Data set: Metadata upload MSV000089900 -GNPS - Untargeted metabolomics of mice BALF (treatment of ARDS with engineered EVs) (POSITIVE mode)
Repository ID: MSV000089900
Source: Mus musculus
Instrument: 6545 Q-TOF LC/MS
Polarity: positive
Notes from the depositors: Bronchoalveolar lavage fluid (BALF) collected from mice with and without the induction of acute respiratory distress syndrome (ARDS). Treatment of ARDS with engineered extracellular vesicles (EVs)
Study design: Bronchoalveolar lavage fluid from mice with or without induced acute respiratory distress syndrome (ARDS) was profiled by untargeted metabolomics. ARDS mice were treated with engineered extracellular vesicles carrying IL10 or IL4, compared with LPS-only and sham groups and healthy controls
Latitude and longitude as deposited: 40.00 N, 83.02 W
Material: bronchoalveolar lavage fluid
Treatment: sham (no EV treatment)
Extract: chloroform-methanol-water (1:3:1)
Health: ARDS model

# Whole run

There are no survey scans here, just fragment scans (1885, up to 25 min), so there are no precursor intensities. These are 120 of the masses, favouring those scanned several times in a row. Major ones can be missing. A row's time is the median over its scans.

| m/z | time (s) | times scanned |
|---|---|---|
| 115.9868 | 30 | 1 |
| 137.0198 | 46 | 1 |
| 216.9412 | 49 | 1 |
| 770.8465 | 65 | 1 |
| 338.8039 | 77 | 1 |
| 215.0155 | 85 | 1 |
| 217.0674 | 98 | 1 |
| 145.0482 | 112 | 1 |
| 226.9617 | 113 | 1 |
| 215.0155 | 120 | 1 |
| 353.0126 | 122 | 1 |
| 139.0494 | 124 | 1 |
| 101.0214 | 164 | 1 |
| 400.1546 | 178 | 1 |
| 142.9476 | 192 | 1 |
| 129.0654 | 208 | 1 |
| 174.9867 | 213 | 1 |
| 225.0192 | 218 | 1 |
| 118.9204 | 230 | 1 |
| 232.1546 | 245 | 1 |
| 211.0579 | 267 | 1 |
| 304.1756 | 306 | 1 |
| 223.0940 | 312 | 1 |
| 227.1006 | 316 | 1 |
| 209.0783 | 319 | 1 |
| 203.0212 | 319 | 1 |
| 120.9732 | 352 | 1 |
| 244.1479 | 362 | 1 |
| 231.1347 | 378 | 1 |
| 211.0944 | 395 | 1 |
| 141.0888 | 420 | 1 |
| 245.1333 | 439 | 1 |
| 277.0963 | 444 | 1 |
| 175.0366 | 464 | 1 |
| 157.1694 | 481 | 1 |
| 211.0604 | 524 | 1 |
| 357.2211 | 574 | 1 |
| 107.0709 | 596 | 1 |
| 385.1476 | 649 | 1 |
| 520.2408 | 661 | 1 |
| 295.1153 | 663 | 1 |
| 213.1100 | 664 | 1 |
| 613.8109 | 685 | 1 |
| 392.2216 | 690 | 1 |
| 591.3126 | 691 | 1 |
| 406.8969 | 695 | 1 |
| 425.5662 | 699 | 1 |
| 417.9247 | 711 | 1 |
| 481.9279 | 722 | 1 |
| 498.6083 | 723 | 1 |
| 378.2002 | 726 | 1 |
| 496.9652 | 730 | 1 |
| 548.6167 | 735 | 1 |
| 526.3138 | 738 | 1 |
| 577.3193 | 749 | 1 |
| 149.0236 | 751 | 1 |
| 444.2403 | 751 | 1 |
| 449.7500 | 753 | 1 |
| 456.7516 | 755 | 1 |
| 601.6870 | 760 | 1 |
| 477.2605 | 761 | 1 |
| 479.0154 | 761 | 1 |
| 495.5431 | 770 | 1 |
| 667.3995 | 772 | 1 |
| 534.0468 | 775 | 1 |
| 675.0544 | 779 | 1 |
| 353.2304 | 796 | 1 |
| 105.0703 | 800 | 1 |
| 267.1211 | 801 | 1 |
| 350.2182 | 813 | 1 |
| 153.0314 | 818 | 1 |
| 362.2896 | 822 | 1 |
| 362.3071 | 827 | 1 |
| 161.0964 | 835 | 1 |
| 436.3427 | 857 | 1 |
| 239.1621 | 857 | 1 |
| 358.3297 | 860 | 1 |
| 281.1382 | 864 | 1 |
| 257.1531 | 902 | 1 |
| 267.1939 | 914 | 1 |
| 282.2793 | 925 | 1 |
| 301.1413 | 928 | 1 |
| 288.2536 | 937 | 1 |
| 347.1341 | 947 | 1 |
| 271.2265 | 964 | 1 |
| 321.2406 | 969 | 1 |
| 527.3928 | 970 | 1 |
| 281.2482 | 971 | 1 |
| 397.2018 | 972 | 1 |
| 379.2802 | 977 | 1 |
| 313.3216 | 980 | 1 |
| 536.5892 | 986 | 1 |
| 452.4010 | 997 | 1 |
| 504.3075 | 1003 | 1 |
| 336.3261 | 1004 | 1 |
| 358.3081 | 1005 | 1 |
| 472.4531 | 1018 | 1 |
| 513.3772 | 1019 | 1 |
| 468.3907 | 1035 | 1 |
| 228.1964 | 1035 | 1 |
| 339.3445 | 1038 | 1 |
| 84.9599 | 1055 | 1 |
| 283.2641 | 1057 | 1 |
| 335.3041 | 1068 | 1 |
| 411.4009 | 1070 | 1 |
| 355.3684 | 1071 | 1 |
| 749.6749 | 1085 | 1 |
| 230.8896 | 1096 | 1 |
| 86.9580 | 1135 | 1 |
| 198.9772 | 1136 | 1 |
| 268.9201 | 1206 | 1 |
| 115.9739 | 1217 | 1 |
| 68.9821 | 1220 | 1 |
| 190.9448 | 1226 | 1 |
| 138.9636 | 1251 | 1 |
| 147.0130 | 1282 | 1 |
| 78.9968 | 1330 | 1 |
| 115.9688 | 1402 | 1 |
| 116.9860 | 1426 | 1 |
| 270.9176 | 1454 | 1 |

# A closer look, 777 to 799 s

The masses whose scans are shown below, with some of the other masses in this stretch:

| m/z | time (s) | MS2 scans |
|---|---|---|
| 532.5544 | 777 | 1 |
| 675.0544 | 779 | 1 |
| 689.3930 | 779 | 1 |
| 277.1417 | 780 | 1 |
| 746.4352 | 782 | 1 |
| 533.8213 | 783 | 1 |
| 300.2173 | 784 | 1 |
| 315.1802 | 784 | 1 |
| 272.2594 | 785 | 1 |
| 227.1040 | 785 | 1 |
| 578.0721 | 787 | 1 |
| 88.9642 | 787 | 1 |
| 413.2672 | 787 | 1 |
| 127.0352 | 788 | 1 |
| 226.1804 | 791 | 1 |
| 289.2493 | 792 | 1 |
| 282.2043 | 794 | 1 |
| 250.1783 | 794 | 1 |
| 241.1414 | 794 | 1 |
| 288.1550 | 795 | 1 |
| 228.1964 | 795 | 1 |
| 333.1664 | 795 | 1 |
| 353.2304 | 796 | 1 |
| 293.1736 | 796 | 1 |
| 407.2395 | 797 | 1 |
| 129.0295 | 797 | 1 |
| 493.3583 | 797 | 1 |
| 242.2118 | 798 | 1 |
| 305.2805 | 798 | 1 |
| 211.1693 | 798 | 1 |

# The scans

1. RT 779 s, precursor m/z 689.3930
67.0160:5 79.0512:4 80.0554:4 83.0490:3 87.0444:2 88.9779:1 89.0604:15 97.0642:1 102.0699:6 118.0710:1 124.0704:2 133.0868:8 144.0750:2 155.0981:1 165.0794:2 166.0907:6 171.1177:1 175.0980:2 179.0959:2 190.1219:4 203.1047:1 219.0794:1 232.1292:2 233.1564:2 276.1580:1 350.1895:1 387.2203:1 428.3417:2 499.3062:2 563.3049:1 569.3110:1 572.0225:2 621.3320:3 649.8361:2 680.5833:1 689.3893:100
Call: Losses from the precursor: C5H8 to 621.3320.

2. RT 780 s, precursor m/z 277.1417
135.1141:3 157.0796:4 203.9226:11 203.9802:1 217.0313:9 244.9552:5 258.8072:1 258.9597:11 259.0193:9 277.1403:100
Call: Composition C14H22NaO4+; not identified further. This ion alone may not settle the call.

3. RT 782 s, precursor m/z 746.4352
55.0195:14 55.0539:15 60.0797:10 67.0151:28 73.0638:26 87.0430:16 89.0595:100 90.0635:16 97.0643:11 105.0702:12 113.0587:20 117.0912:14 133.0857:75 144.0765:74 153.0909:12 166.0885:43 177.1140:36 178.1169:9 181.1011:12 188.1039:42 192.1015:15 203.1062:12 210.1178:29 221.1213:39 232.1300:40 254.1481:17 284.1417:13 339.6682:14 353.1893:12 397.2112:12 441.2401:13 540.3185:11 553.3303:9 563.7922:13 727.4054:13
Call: Unassigned.

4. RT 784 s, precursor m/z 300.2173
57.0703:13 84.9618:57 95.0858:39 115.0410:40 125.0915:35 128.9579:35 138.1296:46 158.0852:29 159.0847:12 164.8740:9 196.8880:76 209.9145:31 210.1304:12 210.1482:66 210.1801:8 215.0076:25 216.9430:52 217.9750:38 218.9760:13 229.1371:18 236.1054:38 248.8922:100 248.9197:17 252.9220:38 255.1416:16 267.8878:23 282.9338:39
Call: Unknown.

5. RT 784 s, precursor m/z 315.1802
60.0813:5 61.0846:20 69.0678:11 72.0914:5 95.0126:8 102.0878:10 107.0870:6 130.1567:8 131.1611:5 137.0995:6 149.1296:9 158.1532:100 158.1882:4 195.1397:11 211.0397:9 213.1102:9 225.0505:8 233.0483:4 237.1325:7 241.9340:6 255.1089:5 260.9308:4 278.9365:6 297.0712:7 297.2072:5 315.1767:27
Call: No confident match or formula.

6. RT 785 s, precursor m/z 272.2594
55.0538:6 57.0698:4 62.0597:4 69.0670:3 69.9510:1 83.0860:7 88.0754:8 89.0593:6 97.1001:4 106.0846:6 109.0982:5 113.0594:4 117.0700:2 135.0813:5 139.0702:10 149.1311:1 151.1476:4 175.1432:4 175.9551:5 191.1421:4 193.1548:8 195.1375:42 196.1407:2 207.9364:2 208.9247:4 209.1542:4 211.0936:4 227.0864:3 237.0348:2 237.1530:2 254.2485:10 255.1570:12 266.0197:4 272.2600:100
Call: Ion formula probably C16H34NO2+.

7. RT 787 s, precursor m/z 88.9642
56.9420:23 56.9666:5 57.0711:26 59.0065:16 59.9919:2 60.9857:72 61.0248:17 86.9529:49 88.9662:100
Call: Likely inorganic or metal-containing ion. Estimated probability 0.80.

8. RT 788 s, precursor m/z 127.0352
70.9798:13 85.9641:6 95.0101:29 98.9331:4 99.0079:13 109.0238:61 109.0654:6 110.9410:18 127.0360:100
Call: Candidate ion formulas, none certain: C4H8NaO3+, score 0.09. Losses from the precursor: H2O to 109.0238, CH4O to 95.0101.

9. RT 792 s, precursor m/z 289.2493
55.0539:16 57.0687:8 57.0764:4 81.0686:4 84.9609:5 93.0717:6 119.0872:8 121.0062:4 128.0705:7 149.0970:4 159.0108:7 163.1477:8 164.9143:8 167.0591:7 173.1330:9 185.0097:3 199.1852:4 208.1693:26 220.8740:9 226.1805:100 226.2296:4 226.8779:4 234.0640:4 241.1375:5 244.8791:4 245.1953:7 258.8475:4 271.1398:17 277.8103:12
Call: Candidate ion formulas, none certain: C15H33N2O3+, score 0.11.

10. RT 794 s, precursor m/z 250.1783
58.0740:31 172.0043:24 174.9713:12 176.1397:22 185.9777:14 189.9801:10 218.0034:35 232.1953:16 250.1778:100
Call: Composition C13H25NNaO2+; not identified further. This ion alone may not settle the call. Some main peaks are unassigned, so the spectrum may be mixed.

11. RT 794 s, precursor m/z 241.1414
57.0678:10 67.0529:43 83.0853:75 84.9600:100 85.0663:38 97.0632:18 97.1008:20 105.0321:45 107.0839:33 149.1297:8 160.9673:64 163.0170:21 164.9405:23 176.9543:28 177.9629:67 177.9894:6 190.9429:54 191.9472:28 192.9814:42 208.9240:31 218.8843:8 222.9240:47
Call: Unknown.

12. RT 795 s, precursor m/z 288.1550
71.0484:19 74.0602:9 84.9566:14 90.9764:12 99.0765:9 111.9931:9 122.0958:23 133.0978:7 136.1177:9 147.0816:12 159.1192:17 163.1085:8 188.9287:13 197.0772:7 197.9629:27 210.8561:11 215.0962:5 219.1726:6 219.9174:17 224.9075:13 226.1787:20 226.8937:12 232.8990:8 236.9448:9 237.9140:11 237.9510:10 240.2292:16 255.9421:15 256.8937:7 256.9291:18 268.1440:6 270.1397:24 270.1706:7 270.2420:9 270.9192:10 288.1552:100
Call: Not annotated.

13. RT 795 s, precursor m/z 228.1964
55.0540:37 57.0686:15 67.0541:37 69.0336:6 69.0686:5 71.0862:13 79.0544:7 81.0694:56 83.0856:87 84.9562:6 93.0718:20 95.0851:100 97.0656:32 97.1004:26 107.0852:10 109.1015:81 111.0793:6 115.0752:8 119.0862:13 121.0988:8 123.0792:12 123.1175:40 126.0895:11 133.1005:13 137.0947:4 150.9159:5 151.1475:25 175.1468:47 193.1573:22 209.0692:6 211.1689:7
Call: Composition C13H26NO2+; not identified further. A better scan would help confirm this. Estimated probability 0.92.
Assigned peaks: 211.1689 = C13H23O2+ | 193.1573 = C13H21O+ | 175.1468 = C13H19+ | 151.1475 = C11H19+ | 133.1005 = C10H13+ | 126.0895 = C7H12NO+ | 123.1175 = C9H15+ | 123.0792 = C8H11O+ | 119.0862 = C9H11+ | 115.0752 = C6H11O2+ | 111.0793 = C7H11O+ | 109.1015 = C8H13+ | 107.0852 = C8H11+ | 97.1004 = C7H13+ | 97.0656 = C6H9O+ | 95.0851 = C7H11+ | 83.0856 = C6H11+ | 81.0694 = C6H9+ | 79.0544 = C6H7+ | 71.0862 = C5H11+ | 69.0686 = C5H9+ | 69.0336 = C4H5O+ | 67.0541 = C5H7+ | 57.0686 = C4H9+ | 55.0540 = C4H7+

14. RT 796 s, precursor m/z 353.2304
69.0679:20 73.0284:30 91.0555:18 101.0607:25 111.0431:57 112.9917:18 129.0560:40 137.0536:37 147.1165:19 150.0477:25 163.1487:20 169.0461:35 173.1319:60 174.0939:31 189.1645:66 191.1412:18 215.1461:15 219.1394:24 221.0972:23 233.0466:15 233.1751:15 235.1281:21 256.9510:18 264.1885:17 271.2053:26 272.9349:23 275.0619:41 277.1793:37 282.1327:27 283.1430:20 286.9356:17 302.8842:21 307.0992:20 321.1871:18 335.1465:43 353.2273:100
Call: Ion formula probably C20H33O5+. Estimated probability 0.68.
Assigned peaks: 353.2273 = C20H33O5+ precursor | 277.1793 = C17H25O3+ | 271.2053 = C19H27O+ | 233.1751 = C12H25O4+ | 219.1394 = C14H19O2+ | 191.1412 = C13H19O+ | 189.1645 = C14H21+ | 173.1319 = C13H17+ | 163.1487 = C12H19+ | 147.1165 = C11H15+ | 129.0560 = C6H9O3+ | 111.0431 = C6H7O2+ | 101.0607 = C5H9O2+ | 91.0555 = C7H7+ | 73.0284 = C3H5O2+ | 69.0679 = C5H9+

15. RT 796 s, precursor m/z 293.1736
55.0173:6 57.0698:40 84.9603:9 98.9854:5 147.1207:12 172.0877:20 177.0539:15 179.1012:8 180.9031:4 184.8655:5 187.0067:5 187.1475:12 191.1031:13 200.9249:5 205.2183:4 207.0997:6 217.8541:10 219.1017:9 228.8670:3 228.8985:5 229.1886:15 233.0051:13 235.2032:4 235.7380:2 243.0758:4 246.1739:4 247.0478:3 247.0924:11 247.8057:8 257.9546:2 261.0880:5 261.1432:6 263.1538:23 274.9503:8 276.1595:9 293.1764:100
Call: Ion formula probably C17H25O4+.

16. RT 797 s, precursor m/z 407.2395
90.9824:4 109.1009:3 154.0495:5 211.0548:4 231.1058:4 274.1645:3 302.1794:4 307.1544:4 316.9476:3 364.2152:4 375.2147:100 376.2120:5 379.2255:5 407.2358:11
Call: Candidate ion formulas, none certain: C18H35N2O8+, score 0.23. Losses from the precursor: CH4O to 375.2147.

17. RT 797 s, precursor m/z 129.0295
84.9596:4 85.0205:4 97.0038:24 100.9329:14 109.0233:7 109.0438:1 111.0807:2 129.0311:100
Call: Losses from the precursor: HF to 109.0233, CH4O to 97.0038.

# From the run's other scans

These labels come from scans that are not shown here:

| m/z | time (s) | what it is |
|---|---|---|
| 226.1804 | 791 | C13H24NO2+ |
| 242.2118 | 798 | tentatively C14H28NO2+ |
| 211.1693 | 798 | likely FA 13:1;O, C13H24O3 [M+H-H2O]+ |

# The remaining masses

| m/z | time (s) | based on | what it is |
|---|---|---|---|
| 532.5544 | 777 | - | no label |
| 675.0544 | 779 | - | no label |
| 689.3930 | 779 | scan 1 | no label |
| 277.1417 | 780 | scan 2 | probably C14H22NaO4+ |
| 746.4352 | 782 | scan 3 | no label |
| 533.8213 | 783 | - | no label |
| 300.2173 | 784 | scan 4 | no label |
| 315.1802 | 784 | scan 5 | no label |
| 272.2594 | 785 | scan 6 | tentatively C16H34NO2+ |
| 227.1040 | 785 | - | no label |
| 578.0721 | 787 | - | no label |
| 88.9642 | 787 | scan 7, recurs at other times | probably an inorganic or metal-containing ion (perhaps background, or a peak's tail) |
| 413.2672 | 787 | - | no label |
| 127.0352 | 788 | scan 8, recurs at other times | no label (perhaps background, or a peak's tail) |
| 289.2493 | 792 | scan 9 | no label |
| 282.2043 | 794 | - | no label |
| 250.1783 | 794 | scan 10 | probably C13H25NNaO2+ (the spectrum may be mixed) |
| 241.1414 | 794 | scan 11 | no label |
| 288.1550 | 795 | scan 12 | no label |
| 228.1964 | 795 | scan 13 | probably C13H26NO2+ |
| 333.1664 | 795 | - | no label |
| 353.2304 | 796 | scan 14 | tentatively C20H33O5+ |
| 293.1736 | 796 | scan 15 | tentatively C17H25O4+ |
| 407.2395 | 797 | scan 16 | no label |
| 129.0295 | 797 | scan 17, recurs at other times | no label (perhaps background, or a peak's tail) |
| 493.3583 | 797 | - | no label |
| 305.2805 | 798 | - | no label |